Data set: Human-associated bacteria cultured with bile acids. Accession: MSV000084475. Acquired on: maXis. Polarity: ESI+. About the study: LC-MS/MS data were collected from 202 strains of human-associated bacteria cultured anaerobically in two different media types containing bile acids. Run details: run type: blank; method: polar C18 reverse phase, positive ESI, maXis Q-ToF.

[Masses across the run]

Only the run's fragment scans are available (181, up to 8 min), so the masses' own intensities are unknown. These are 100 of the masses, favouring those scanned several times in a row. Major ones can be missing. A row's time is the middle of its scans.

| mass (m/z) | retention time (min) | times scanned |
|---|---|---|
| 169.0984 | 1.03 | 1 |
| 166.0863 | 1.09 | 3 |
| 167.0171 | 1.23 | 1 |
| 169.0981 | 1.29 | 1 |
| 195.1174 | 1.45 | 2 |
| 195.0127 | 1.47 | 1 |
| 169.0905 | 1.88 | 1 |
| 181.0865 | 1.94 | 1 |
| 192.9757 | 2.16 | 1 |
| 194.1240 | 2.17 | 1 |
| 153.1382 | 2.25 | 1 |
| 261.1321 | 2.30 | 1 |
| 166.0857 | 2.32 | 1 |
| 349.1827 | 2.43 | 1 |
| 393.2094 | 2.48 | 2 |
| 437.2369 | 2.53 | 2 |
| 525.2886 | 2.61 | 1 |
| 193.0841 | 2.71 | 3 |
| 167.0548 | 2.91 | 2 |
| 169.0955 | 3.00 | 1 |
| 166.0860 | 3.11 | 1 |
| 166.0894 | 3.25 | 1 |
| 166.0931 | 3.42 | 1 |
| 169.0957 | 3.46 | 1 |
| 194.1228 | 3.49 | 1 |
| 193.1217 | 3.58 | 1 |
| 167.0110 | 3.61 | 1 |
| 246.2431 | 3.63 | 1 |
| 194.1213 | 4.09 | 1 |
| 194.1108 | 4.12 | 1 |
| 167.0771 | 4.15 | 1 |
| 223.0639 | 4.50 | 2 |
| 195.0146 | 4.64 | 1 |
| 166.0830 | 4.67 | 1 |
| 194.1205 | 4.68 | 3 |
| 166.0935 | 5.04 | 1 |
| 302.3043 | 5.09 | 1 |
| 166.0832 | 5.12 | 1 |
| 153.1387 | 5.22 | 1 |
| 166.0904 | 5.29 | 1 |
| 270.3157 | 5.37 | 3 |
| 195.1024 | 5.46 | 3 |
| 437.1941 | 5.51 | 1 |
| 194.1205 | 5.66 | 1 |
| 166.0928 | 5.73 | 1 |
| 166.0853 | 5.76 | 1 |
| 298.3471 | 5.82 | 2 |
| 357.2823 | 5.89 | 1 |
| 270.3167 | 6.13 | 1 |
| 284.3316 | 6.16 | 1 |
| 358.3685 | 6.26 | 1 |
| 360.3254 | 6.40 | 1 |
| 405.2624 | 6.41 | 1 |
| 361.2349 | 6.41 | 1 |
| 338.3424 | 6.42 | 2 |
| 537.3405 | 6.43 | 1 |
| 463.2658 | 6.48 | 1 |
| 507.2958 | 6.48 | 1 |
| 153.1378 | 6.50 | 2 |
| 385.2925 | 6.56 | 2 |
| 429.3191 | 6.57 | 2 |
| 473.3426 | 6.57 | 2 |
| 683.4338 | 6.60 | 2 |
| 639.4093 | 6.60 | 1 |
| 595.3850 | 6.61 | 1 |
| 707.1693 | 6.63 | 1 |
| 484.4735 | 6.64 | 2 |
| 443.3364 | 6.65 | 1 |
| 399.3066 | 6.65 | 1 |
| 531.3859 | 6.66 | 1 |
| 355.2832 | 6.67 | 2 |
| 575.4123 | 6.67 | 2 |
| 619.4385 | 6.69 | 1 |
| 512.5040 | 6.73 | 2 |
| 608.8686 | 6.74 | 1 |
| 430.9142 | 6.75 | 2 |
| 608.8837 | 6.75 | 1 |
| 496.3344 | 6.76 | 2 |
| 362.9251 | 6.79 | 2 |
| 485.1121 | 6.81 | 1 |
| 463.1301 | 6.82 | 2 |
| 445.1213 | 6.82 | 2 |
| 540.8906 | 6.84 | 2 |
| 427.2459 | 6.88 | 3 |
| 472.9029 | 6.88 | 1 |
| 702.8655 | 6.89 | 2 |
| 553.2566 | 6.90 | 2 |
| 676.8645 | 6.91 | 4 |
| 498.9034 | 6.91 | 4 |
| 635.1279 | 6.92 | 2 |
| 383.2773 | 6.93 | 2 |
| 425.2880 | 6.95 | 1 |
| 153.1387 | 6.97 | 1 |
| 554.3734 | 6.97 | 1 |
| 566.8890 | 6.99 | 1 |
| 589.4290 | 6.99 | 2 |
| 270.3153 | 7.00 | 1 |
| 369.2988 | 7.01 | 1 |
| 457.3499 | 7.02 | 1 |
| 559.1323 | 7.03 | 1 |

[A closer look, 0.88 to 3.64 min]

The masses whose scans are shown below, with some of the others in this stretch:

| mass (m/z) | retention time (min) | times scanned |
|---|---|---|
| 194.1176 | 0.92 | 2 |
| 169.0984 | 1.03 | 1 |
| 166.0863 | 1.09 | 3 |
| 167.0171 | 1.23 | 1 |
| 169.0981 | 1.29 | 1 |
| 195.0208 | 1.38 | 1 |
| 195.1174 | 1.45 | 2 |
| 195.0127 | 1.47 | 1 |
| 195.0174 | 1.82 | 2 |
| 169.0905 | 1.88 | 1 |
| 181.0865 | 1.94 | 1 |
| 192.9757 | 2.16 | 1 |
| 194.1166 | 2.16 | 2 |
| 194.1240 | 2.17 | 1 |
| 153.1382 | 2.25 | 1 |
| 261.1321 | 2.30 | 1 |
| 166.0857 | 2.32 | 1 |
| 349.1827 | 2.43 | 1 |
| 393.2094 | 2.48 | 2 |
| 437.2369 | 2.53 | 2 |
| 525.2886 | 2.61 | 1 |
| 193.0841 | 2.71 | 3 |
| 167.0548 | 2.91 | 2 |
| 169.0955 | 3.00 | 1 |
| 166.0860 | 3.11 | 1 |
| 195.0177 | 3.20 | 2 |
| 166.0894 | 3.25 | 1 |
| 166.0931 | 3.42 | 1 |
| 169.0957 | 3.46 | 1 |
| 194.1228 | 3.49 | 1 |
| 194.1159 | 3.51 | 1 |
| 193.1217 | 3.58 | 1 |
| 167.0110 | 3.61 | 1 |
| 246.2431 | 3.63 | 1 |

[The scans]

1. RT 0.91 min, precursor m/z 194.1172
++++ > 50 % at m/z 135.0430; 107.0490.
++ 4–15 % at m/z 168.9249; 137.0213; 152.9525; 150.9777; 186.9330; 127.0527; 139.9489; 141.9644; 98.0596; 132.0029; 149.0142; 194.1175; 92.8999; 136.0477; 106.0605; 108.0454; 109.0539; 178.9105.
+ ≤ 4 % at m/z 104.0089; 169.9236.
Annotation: Composition C11H16NO2+; not identified further. This scan alone may not settle the call.

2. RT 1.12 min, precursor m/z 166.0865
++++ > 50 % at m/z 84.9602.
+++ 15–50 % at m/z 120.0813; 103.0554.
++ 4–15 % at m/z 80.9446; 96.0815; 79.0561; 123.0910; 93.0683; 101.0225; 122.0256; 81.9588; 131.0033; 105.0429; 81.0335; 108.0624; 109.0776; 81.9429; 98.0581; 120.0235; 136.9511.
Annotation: Composition C9H12NO2+; not identified further. This scan alone may not settle the call. Some main peaks are unassigned, so the spectrum may be mixed.

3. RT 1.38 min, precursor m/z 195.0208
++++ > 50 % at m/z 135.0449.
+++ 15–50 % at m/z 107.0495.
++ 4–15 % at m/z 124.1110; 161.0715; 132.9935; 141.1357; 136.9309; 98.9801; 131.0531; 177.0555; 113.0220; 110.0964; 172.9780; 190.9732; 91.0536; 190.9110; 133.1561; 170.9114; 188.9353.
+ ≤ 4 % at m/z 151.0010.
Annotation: Fragments with one fitting formula: 107.0495 C7H7O+.

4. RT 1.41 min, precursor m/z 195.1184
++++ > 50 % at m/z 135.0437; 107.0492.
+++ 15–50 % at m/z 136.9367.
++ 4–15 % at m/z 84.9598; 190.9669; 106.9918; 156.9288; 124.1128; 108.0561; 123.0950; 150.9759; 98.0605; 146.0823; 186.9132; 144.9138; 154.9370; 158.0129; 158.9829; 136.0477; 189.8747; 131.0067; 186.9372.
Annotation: No annotation.

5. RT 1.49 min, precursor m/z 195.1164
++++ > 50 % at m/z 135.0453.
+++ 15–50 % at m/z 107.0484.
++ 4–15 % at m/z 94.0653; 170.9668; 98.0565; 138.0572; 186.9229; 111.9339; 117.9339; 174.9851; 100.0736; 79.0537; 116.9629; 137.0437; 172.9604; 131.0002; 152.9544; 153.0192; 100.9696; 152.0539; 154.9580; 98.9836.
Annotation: No annotation.

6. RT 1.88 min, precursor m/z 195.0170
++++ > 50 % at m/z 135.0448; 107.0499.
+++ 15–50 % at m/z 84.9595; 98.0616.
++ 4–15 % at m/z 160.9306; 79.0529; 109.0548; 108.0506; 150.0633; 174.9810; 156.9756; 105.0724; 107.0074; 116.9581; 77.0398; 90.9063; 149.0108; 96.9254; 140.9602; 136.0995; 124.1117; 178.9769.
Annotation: Not annotated.

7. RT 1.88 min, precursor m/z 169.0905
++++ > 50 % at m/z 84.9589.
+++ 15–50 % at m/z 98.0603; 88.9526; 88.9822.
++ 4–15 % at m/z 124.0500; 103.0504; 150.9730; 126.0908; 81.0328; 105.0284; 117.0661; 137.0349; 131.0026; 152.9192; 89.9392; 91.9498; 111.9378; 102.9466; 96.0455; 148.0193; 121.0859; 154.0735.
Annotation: Fragments with one fitting formula: 121.0859 C5H13O3+.

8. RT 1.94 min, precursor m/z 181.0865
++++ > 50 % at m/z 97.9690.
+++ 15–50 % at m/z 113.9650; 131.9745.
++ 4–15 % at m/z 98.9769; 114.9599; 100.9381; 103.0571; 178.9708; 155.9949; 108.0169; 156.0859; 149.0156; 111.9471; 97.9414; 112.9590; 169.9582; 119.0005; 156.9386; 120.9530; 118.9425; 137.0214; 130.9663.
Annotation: Tentative composition C10H13O3+. This spectrum alone may not be enough to confirm it. Some main peaks are unassigned, so the spectrum may be mixed.

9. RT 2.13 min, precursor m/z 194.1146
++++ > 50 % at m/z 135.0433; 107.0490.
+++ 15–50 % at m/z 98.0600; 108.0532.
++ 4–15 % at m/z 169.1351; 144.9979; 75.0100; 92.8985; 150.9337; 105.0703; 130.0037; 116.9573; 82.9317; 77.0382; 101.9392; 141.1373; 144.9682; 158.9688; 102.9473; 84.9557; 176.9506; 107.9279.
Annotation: Unassigned.

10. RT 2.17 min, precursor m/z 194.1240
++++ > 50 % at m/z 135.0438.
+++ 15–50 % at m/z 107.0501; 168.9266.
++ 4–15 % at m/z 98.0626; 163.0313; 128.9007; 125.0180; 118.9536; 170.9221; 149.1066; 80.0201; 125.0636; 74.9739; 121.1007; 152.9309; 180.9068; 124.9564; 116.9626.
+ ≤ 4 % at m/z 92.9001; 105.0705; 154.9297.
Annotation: No confident match or formula.

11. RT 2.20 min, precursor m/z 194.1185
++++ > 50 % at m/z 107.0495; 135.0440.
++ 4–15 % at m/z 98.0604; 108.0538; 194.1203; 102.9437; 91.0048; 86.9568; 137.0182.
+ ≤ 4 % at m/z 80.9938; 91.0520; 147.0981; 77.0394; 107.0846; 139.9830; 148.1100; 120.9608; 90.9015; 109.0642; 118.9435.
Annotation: C11H16NO2+; most likely C11H15NO2 as [M+H]+. No structure assigned. Estimated probability 0.72.
Fragment ions: m/z 98.0604 C5H8NO+ loss of C6H8O; m/z 107.0495 C7H7O+ loss of C4H9NO; m/z 135.0440 C8H7O2+ loss of C3H9N

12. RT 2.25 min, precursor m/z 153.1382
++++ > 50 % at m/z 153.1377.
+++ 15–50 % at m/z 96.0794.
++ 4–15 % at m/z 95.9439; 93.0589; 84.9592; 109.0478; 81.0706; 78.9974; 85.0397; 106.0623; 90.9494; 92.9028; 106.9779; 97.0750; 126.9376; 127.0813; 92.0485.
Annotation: Composition C9H17N2+; not identified further. This scan alone may not settle the call.

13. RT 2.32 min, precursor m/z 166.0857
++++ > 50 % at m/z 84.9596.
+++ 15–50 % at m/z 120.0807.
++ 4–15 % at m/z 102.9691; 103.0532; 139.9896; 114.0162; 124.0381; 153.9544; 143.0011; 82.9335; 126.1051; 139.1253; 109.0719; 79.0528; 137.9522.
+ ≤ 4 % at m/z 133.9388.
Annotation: Composition C9H12NO2+; not identified further. This scan alone may not settle the call. Some main peaks are unassigned, so the spectrum may be mixed.

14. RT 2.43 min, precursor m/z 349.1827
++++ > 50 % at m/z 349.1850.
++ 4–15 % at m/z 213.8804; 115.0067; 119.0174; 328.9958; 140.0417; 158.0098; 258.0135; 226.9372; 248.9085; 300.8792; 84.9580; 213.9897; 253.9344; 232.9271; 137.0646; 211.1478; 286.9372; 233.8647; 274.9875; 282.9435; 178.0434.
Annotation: Tentative composition C18H23F2N4O+. This scan alone may not settle the call.

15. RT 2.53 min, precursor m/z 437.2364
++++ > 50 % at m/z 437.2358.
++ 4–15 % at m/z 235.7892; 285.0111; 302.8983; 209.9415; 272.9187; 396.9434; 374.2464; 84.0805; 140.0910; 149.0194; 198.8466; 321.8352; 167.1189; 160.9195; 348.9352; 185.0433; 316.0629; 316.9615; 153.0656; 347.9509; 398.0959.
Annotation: Tentative composition C19H34N4NaO6+. Another ion of the same compound would help confirm this.

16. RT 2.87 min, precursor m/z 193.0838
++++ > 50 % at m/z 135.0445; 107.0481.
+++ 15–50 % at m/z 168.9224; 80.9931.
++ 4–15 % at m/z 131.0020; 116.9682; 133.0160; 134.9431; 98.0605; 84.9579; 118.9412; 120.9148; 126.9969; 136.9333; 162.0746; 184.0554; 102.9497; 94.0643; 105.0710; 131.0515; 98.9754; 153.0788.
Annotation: Tentative composition C9H14NaO3+. Another ion of the same compound would help confirm this.

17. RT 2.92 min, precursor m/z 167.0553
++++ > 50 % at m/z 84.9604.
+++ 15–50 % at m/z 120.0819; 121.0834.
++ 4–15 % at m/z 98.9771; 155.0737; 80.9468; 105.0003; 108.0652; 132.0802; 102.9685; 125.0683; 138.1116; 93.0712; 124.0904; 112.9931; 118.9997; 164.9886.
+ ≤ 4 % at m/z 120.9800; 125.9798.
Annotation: Unassigned.

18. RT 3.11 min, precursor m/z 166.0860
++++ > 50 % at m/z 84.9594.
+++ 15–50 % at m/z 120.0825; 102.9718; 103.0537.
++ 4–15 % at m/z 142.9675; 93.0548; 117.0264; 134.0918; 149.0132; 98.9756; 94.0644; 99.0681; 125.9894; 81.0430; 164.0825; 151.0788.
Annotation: Composition C9H12NO2+; not identified further. This scan alone may not settle the call. Some main peaks are unassigned, so the spectrum may be mixed.

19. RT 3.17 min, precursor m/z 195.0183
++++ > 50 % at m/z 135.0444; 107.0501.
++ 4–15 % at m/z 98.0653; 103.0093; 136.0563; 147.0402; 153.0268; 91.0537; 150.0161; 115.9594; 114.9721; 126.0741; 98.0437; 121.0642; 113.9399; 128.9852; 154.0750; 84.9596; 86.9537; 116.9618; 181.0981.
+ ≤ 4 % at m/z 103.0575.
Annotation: Fragments with one fitting formula: 91.0537 C7H7+.

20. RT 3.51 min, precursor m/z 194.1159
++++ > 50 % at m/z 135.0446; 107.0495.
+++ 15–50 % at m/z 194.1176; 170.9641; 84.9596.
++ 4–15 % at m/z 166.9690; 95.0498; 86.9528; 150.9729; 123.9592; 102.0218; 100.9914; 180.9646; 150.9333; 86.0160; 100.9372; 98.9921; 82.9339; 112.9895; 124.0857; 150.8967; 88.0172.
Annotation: Unknown.

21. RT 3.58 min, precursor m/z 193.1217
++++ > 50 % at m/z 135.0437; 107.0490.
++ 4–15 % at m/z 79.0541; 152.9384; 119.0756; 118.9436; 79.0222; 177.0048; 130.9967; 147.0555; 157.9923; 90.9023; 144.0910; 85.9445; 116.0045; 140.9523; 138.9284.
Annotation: Tentative composition C12H17O2+. Estimated probability 0.81.
Fragment ions: m/z 79.0541 C6H7+; m/z 107.0490 C7H7O+ loss of C5H10O; m/z 135.0437 C8H7O2+ loss of C4H10

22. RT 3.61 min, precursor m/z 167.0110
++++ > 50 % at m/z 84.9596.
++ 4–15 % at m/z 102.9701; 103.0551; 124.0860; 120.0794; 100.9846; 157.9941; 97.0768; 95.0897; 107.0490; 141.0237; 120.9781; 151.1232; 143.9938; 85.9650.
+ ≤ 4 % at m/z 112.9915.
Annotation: Reads as inorganic or metal-containing ion. Estimated probability 0.80.

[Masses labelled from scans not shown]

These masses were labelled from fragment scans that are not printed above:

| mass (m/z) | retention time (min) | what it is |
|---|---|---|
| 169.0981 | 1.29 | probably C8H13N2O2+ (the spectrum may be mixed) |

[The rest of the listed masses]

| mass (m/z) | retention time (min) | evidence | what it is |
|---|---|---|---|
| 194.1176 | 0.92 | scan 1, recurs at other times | probably C11H16NO2+ (perhaps background, or a peak's tail) |
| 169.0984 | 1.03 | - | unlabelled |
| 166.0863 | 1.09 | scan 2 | probably C9H12NO2+ (the spectrum may be mixed) |
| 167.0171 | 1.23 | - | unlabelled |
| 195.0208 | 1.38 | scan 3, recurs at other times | unlabelled (perhaps background, or a peak's tail) |
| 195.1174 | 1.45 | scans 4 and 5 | unlabelled |
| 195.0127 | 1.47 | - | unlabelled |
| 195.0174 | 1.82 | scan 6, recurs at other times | unlabelled (perhaps background, or a peak's tail) |
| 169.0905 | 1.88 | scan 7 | unlabelled |
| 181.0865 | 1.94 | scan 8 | tentatively C10H13O3+ (the spectrum may be mixed) |
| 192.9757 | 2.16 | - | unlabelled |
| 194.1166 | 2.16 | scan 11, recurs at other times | probably C11H15NO2 [M+H]+ (perhaps background, or a peak's tail) |
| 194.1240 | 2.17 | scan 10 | unlabelled |
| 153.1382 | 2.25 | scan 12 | probably C9H17N2+ |
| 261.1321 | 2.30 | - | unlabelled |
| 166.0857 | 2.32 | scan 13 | probably C9H12NO2+ (the spectrum may be mixed) |
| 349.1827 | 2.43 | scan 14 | tentatively C18H23F2N4O+ |
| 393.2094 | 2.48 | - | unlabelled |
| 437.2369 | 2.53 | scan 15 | tentatively C19H34N4NaO6+ |
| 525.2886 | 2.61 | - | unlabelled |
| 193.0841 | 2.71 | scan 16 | tentatively C9H14NaO3+ |
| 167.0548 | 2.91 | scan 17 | unlabelled |
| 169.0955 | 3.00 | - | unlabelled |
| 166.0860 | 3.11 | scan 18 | probably C9H12NO2+ (the spectrum may be mixed) |
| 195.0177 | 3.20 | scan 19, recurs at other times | unlabelled (perhaps background, or a peak's tail) |
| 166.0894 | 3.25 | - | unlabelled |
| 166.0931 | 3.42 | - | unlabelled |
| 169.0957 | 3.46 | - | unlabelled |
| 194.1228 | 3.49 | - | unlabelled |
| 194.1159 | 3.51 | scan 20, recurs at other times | unlabelled (perhaps background, or a peak's tail) |
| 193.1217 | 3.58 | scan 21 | tentatively C12H17O2+ |
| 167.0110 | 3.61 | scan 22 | probably an inorganic or metal-containing ion |
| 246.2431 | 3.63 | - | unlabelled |